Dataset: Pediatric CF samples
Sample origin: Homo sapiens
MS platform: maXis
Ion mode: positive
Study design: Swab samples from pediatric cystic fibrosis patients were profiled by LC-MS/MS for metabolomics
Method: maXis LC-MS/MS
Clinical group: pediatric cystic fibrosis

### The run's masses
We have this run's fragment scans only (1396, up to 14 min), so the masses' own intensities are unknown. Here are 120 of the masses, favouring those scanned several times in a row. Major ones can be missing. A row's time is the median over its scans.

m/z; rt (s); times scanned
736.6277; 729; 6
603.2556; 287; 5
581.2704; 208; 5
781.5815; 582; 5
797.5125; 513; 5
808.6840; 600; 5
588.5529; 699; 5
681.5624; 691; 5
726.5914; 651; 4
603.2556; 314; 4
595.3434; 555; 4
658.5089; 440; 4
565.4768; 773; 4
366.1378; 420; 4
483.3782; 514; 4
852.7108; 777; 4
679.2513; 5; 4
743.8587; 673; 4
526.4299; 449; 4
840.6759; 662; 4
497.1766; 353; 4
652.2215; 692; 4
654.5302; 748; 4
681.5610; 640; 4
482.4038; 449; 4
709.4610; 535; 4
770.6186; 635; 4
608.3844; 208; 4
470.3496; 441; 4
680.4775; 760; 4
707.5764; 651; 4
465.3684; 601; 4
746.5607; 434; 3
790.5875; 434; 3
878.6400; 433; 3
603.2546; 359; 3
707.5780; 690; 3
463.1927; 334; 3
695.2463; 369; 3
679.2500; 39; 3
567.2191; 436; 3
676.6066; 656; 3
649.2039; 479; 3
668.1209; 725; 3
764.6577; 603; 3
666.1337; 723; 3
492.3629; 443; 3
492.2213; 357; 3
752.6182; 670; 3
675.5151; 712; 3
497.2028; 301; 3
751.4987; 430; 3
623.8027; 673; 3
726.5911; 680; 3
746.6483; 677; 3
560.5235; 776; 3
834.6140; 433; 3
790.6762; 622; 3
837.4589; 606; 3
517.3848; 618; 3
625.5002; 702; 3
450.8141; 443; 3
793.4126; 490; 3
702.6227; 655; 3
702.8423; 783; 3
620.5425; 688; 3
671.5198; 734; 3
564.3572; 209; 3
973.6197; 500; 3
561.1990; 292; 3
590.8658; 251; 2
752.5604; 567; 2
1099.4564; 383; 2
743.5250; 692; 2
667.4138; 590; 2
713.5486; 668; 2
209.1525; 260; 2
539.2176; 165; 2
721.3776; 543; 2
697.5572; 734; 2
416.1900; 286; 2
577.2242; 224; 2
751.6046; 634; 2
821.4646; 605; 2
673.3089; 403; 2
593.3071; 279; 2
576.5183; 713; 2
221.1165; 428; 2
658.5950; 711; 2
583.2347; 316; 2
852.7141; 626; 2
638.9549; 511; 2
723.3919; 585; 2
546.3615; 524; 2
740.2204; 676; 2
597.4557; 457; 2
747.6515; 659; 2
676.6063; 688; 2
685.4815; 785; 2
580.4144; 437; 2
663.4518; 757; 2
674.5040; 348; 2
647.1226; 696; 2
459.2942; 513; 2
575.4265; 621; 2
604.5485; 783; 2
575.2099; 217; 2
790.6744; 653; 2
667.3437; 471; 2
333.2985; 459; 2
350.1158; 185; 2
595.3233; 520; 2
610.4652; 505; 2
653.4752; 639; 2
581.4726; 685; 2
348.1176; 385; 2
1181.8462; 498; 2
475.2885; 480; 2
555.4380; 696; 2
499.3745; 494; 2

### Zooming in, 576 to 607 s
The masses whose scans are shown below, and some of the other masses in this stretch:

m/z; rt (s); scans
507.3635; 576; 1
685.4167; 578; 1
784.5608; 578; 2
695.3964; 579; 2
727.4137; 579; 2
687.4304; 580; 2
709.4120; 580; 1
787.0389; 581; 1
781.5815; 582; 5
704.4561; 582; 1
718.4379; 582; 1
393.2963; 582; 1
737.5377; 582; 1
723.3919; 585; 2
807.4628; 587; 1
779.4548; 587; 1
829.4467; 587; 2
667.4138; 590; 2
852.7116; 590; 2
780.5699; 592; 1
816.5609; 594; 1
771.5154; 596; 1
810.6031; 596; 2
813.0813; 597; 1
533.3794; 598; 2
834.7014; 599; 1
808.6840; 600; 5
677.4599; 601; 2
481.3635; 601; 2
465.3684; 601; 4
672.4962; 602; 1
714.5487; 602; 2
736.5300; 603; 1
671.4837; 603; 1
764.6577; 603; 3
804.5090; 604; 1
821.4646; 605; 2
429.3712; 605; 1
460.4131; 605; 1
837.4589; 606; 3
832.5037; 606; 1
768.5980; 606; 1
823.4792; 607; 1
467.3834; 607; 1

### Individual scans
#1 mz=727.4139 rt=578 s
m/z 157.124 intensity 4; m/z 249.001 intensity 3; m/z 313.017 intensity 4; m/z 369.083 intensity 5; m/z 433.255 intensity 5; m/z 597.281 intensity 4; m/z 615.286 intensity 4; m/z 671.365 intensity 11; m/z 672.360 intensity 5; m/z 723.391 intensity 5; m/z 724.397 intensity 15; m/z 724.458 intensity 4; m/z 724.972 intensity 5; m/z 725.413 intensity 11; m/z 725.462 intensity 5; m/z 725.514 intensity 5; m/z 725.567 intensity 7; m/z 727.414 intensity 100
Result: No confident formula. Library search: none.

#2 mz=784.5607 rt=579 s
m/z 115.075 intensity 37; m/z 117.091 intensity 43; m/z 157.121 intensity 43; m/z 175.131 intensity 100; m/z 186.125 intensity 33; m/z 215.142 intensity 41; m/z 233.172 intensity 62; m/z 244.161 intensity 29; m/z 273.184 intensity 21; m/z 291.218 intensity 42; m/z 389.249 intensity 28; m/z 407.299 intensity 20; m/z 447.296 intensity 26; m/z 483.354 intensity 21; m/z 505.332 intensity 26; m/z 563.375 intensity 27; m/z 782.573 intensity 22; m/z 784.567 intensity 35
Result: Small ions: 117.091 C6H13O2+. No confident formula. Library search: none.

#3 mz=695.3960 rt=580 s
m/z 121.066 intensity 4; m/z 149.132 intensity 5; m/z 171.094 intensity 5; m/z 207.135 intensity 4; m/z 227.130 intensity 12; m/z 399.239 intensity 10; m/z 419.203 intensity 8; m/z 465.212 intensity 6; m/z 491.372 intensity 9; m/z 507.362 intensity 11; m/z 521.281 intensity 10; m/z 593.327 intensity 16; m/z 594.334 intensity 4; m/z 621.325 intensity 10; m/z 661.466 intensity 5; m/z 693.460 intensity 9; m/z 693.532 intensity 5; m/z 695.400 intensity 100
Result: Small ions: 149.132 C11H17+. No confident formula. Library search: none.

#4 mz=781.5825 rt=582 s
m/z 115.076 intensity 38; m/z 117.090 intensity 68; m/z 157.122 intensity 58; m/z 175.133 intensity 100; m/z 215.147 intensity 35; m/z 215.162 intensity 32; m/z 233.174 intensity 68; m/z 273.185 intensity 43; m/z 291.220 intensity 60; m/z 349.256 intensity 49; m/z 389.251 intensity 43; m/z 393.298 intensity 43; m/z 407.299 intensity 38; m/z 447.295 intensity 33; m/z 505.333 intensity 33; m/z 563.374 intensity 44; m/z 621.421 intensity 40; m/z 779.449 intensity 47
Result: Small ions: 157.122 C9H17O2+, 115.076 C6H11O2+. No confident formula. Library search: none.

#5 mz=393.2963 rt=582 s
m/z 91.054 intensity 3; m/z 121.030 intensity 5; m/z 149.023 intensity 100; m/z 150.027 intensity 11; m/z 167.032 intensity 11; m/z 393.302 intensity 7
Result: Best ion formula, uncertain: C22H42NaO4+. The call may need more than this one scan.

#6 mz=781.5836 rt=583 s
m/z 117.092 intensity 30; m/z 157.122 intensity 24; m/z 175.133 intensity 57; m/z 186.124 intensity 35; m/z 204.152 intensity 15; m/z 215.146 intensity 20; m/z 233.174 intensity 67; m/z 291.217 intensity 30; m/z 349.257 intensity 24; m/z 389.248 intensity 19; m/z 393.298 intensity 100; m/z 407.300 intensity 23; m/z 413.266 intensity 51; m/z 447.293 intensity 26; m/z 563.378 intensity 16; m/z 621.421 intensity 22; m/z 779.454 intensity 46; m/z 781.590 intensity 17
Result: No confident formula. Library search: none.

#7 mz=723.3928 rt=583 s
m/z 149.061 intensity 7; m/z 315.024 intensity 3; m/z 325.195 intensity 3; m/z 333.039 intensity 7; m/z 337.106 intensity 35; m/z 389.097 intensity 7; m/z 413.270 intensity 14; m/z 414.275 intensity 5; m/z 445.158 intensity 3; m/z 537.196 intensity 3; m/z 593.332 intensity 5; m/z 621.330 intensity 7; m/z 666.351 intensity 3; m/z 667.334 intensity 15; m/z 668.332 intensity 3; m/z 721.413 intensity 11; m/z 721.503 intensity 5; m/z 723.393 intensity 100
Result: No confident formula. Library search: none.

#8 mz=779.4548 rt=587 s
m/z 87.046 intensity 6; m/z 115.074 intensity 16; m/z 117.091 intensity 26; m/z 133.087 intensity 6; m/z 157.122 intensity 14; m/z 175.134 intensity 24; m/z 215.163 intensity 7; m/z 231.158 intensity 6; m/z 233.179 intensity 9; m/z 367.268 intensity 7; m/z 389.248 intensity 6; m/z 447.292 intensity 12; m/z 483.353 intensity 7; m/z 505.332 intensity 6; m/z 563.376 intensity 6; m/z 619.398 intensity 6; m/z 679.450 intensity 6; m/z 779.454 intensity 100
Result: Small ions: 157.122 C9H17O2+, 117.091 C6H13O2+. No confident formula. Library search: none.

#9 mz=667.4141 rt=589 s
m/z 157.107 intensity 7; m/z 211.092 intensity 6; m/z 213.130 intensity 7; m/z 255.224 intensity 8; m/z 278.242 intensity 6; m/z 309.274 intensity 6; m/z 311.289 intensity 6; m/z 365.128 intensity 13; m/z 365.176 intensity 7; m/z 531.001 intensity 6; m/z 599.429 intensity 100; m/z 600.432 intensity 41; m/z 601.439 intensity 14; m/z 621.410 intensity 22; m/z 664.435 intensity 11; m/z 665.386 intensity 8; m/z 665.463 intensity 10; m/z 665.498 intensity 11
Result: Best ion formula, uncertain: C38H60NaO8+. A better scan would help confirm this. Estimated probability 0.73.
Peak formulas, by exact mass: m/z 309.274 C18H38NaO2+; m/z 621.410 C37H58NaO6+ (loss of CH2O2)

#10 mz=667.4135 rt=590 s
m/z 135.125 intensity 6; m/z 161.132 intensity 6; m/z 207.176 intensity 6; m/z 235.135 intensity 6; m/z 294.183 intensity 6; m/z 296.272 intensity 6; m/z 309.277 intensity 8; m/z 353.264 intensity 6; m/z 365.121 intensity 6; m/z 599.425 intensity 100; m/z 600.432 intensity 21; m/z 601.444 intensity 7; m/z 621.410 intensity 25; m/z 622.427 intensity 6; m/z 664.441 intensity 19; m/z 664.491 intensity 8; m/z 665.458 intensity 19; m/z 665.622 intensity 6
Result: Best ion formula, uncertain: C38H60NaO8+. A better scan would help confirm this. Estimated probability 0.70.
Peak formulas, by exact mass: m/z 161.132 C12H17+; m/z 353.264 C19H38NaO4+; m/z 621.410 C37H58NaO6+ (loss of CH2O2)

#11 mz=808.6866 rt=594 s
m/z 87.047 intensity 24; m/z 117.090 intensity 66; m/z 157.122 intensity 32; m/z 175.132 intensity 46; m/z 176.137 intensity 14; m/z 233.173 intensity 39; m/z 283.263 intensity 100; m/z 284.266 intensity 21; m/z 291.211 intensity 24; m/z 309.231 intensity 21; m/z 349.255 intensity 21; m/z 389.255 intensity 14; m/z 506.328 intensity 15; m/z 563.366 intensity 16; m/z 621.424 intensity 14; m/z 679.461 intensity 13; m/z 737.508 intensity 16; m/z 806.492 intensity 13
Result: Best ion formula, uncertain: C45H94NO10+. A better scan would help confirm this. Estimated probability 0.71.
Peak formulas, by exact mass: m/z 117.090 C6H13O2+; m/z 157.122 C9H17O2+; m/z 175.132 C9H19O3+; m/z 233.173 C12H25O4+; m/z 283.263 C18H35O2+; m/z 309.231 C18H31NO3+•

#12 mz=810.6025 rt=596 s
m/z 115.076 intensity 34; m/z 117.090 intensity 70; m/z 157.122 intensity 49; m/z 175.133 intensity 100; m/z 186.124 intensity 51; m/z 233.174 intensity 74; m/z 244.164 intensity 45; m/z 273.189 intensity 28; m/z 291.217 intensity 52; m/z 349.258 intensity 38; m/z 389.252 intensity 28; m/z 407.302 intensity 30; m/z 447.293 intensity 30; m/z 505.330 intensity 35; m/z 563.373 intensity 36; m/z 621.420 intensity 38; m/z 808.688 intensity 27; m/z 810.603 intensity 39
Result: A weak lead: PC 38:4, C46H84NO8P, [M+H]+. A better scan would help confirm this. Estimated probability 0.64.
Peak formulas, by exact mass: m/z 117.090 C6H13O2+; m/z 157.122 C9H17O2+; m/z 175.133 C9H19O3+; m/z 233.174 C12H25O4+; m/z 291.217 C15H31O5+; m/z 407.302 C24H41NO4+•; m/z 505.330 C29H48NO4P+•; m/z 563.373 C32H54NO5P+•; m/z 810.603 C46H85NO8P+ (precursor)

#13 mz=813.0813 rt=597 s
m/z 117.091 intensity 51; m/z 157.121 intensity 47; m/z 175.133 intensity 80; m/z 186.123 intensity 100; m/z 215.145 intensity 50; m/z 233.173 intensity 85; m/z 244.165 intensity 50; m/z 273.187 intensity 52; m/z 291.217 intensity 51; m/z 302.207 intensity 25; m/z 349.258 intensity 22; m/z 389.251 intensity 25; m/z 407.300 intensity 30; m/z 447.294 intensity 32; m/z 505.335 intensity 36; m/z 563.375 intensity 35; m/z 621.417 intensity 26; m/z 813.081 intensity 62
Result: Small ions: 117.091 C6H13O2+. No confident formula. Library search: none.

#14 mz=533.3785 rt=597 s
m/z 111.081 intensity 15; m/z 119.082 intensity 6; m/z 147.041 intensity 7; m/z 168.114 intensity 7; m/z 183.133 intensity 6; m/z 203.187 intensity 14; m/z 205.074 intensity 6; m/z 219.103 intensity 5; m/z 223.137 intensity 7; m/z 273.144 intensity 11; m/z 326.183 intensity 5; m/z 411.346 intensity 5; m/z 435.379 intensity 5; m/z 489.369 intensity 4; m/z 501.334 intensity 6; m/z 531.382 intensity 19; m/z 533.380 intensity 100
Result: Best ion formula, uncertain: C30H54NaO6+. This ion alone may not settle the call.

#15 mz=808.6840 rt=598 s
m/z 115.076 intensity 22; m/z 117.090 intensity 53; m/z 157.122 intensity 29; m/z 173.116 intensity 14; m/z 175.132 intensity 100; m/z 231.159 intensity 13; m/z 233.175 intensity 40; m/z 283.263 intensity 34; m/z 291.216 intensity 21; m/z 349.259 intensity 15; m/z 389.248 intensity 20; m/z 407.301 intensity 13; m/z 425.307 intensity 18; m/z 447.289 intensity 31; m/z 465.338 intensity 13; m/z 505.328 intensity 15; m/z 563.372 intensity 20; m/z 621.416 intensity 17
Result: Tentatively CCCCCCCCCCCCCCCC(=O)OCCOCCOCCOCCOCCOCCOCCOCCOCCCCCCCCCCCCC or a related isomer (C45H90O10, [M+NH4]+). A better scan would help confirm this. Estimated probability 0.58.
Peak formulas, by exact mass: m/z 115.076 C6H11O2+; m/z 117.090 C6H13O2+; m/z 157.122 C9H17O2+; m/z 173.116 C9H17O3+; m/z 175.132 C9H19O3+; m/z 231.159 C12H23O4+; m/z 233.175 C12H25O4+; m/z 283.263 C18H35O2+; m/z 291.216 C15H31O5+; m/z 349.259 C18H37O6+; m/z 407.301 C21H43O7+

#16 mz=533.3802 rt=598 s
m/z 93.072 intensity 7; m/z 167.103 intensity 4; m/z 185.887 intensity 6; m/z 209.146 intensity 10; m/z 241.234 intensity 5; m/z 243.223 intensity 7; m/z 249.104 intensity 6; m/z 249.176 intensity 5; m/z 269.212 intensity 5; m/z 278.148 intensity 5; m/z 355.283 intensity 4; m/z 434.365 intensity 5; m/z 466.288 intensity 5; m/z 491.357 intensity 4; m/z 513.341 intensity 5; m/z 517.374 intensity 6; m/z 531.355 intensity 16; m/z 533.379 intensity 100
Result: Best ion formula, uncertain: C30H54NaO6+. This ion alone may not settle the call.

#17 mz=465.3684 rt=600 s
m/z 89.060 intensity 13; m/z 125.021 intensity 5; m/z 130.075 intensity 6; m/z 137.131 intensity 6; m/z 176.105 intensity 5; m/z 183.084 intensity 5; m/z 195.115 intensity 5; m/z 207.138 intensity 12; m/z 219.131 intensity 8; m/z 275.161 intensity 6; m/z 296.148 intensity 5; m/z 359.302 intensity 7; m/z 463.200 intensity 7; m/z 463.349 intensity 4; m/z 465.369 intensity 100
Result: Best ion formula, uncertain: C30H50NaO2+. This ion alone may not settle the call.

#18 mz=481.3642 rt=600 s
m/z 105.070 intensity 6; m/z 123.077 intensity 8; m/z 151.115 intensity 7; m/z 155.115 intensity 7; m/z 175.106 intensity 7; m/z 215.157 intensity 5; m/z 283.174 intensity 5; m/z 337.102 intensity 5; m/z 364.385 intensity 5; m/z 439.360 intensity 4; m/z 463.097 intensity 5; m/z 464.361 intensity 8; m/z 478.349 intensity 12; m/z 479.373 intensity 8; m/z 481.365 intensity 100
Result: Best ion formula, uncertain: C30H50NaO3+. This ion alone may not settle the call.

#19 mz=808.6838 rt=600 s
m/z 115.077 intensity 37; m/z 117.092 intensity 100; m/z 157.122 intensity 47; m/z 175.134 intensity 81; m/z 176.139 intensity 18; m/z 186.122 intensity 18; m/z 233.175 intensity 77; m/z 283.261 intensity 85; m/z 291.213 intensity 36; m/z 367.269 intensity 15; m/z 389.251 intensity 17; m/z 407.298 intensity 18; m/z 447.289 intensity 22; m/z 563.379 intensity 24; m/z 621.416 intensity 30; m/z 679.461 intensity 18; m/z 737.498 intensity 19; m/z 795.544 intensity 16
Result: Tentatively CCCCCCCCCCCCCCCC(=O)OCCOCCOCCOCCOCCOCCOCCOCCOCCCCCCCCCCCCC or a related isomer (C45H90O10, [M+NH4]+). A better scan would help confirm this. Estimated probability 0.58.
Peak formulas, by exact mass: m/z 117.092 C6H13O2+; m/z 157.122 C9H17O2+; m/z 233.175 C12H25O4+; m/z 283.261 C18H35O2+; m/z 367.269 C18H39O7+; m/z 389.251 C20H37O7+; m/z 407.298 C21H43O7+

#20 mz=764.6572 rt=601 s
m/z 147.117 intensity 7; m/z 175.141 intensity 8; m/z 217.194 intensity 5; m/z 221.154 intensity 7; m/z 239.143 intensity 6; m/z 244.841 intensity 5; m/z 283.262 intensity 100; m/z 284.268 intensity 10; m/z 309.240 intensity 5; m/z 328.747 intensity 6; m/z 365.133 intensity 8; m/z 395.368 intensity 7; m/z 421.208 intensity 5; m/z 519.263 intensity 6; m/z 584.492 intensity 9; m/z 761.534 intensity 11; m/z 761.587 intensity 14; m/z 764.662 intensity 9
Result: Best ion formula, uncertain: C43H90NO9+. A better scan would help confirm this. Estimated probability 0.72.
Chance of each structure for C43H86O9 [M+NH4]+: CCCCCCCCCCCCCCCC(=O)OCCOCCOCCOCCOCCOCCOCCOCCCCCCCCCCCCC (0.34); something else (0.66)
Peak formulas, by exact mass: m/z 147.117 C11H15+; m/z 217.194 C16H25+; m/z 239.143 C17H19O+; m/z 283.262 C18H35O2+; m/z 764.662 C43H90NO9+ (precursor)

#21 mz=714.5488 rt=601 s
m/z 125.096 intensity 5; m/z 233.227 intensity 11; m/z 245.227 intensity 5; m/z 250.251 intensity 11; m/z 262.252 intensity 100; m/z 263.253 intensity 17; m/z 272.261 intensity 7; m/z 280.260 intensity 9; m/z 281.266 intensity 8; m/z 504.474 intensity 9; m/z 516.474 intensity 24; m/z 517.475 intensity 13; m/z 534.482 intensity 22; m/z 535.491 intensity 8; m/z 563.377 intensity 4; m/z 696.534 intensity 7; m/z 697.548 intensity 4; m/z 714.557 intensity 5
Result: Likely the lipid HexCer 34:2;O3 (C40H75NO9, [M+H]+). A better scan would help confirm this. Estimated probability 0.71.
Peak formulas, by exact mass: m/z 125.096 C8H13O+; m/z 262.252 C18H32N+; m/z 504.474 C33H62NO2+; m/z 517.475 C38H61+; m/z 714.557 C40H76NO9+ (precursor)

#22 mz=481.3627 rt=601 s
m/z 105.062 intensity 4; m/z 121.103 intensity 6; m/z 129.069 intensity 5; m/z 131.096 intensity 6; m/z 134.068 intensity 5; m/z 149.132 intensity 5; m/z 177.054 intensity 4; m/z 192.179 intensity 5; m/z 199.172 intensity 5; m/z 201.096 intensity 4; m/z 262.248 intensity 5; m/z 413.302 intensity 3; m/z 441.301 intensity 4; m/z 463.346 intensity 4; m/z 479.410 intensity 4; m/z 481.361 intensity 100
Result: Best ion formula, uncertain: C30H50NaO3+. This ion alone may not settle the call.

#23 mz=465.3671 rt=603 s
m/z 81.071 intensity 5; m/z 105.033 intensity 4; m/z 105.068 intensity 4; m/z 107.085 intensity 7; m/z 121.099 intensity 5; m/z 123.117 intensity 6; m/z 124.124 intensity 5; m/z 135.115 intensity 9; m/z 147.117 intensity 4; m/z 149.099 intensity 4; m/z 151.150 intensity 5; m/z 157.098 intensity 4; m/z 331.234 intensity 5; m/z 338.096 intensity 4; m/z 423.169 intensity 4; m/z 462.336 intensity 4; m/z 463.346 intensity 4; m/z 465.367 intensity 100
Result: Best ion formula, uncertain: C30H50NaO2+. This ion alone may not settle the call. Estimated probability 0.56.
Peak formulas, by exact mass: m/z 105.033 C7H5O+; m/z 107.085 C8H11+; m/z 123.117 C9H15+; m/z 147.117 C11H15+; m/z 465.367 C30H50NaO2+ (precursor)

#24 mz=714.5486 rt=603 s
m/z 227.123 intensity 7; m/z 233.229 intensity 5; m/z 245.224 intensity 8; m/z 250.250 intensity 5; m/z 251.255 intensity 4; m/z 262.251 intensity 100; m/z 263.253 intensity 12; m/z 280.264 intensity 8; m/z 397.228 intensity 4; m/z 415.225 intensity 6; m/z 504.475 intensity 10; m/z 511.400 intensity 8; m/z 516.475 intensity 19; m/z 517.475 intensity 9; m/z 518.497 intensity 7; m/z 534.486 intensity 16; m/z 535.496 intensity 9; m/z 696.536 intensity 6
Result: A weak lead: HexCer 34:2;O3, C40H75NO9, [M+H]+. Estimated probability 0.51.
Peak formulas, by exact mass: m/z 262.251 C18H32N+; m/z 504.475 C33H62NO2+; m/z 511.400 C30H55O6+; m/z 516.475 C34H62NO2+ (loss of C6H14O7); m/z 517.475 C38H61+; m/z 534.486 C34H64NO3+ (loss of C6H12O6); m/z 696.536 C40H74NO8+ (loss of H2O)

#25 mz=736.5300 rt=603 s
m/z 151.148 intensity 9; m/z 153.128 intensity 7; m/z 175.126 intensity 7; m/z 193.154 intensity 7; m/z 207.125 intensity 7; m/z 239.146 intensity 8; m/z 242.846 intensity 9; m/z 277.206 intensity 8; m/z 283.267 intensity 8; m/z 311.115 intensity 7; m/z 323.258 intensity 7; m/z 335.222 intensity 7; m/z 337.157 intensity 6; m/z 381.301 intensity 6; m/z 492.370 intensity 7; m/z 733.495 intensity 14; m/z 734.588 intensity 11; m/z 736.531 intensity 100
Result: Comes out with scan 21, and together they fit one molecule, C40H75NO9, as [M+H]+ there and [M+Na]+ here. The ion is then C40H75NNaO9+.

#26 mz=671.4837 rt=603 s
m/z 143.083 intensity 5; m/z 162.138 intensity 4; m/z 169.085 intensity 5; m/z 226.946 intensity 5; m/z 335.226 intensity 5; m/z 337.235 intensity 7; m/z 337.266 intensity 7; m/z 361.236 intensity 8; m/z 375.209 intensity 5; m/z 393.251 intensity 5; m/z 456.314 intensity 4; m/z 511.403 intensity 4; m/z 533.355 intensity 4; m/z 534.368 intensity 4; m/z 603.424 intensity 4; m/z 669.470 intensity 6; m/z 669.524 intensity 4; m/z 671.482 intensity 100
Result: Best ion formula, uncertain: C39H68NaO7+. The call may need more than this one scan.

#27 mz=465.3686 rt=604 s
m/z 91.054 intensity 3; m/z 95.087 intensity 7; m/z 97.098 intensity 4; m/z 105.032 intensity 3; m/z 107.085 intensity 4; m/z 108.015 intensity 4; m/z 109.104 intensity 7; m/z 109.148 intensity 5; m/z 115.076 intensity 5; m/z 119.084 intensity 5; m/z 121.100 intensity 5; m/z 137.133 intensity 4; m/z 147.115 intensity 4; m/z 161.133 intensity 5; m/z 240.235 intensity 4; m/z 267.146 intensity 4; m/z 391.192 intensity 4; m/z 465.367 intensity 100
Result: Best ion formula, uncertain: C30H50NaO2+.

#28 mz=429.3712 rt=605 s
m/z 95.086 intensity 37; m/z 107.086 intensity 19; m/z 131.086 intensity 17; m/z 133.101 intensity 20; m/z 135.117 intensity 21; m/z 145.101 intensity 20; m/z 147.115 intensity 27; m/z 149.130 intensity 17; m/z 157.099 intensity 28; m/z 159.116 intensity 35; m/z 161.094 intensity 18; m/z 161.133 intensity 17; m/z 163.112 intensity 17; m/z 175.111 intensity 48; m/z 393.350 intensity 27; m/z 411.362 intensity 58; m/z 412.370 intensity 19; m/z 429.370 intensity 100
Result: Tentatively CCC(CCC(C)C1CCC2C3C(=O)C=C4CC(O)CCC4(C)C3CCC12C)C(C)C or a related isomer (C29H48O2, [M+H]+). Estimated probability 0.50. Class: Steroids and steroid derivatives.
Chance of each structure for C29H48O2 [M+H]+: CCC(CCC(C)C1CCC2C3C(=O)C=C4CC(O)CCC4(C)C3CCC12C)C(C)C (0.24); 6alpha-hydroxystigmast-4-en-3-one, CCC(CCC(C)C1CCC2C3CC(O)C4=CC(=O)CCC4(C)C3CCC12C)C(C)C (0.10); CCC(CCC(C)C1CCC2C3C(C=O)=C4CC(O)CCC4(C)C3CCC12C)C(C)C (0.05); something else (0.61)
Peak formulas, by exact mass: m/z 95.086 C7H11+; m/z 107.086 C8H11+; m/z 133.101 C10H13+; m/z 135.117 C10H15+; m/z 145.101 C11H13+; m/z 159.116 C12H15+; m/z 163.112 C11H15O+; m/z 175.111 C12H15O+; m/z 393.350 C29H45+ (loss of 2 H2O); m/z 411.362 C29H47O+ (loss of H2O); m/z 412.370 C29H48O+•; m/z 429.370 C29H49O2+ (precursor)

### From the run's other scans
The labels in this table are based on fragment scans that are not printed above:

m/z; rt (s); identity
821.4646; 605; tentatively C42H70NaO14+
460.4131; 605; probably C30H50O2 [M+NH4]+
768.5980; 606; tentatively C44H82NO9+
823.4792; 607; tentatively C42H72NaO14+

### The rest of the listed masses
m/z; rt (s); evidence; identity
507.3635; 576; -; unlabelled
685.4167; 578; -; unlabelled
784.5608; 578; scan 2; unlabelled
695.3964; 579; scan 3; unlabelled
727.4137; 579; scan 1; unlabelled
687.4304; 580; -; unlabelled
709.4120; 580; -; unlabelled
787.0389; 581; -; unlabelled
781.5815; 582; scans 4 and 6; unlabelled
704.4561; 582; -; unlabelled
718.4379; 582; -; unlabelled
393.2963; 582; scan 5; tentatively C22H42NaO4+
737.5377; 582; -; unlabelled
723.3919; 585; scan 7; unlabelled
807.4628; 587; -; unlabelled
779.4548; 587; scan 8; unlabelled
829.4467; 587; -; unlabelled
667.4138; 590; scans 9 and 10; tentatively C38H60NaO8+
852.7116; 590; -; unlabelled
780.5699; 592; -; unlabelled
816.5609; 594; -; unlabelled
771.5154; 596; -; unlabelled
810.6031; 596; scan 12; tentatively PC 38:4, C46H84NO8P [M+H]+
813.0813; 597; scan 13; unlabelled
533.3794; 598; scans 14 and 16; tentatively C30H54NaO6+
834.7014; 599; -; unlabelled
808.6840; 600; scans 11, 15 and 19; tentatively CCCCCCCCCCCCCCCC(=O)OCCOCCOCCOCCOCCOCCOCCOCCOCCCCCCCCCCCCC or an isomer, C45H90O10 [M+NH4]+, usually a lab contaminant
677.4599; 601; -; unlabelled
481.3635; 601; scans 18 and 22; tentatively C30H50NaO3+
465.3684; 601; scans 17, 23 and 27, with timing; probably [M+Na]+ of the molecule that gives 460.4131 (C30H50O2)
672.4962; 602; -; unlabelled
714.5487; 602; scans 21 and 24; likely HexCer 34:2;O3, C40H75NO9 [M+H]+
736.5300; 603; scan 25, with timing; probably [M+Na]+ of the molecule that gives 714.5487 (likely HexCer 34:2;O3)
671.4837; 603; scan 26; tentatively C39H68NaO7+
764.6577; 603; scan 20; tentatively C43H90NO9+
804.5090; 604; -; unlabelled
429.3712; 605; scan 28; tentatively CCC(CCC(C)C1CCC2C3C(=O)C=C4CC(O)CCC4(C)C3CCC12C)C(C)C or an isomer, C29H48O2 [M+H]+
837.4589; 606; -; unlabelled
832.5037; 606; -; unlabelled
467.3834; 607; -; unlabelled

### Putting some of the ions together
- At 602 s, 2 masses probably come from one molecule, likely HexCer 34:2;O3 (C40H75NO9): 714.5487 [M+H]+ and 736.5300 [M+Na]+.
- At 605 s, 2 masses probably come from one molecule, C30H50O2: 460.4131 [M+NH4]+ and 465.3684 [M+Na]+.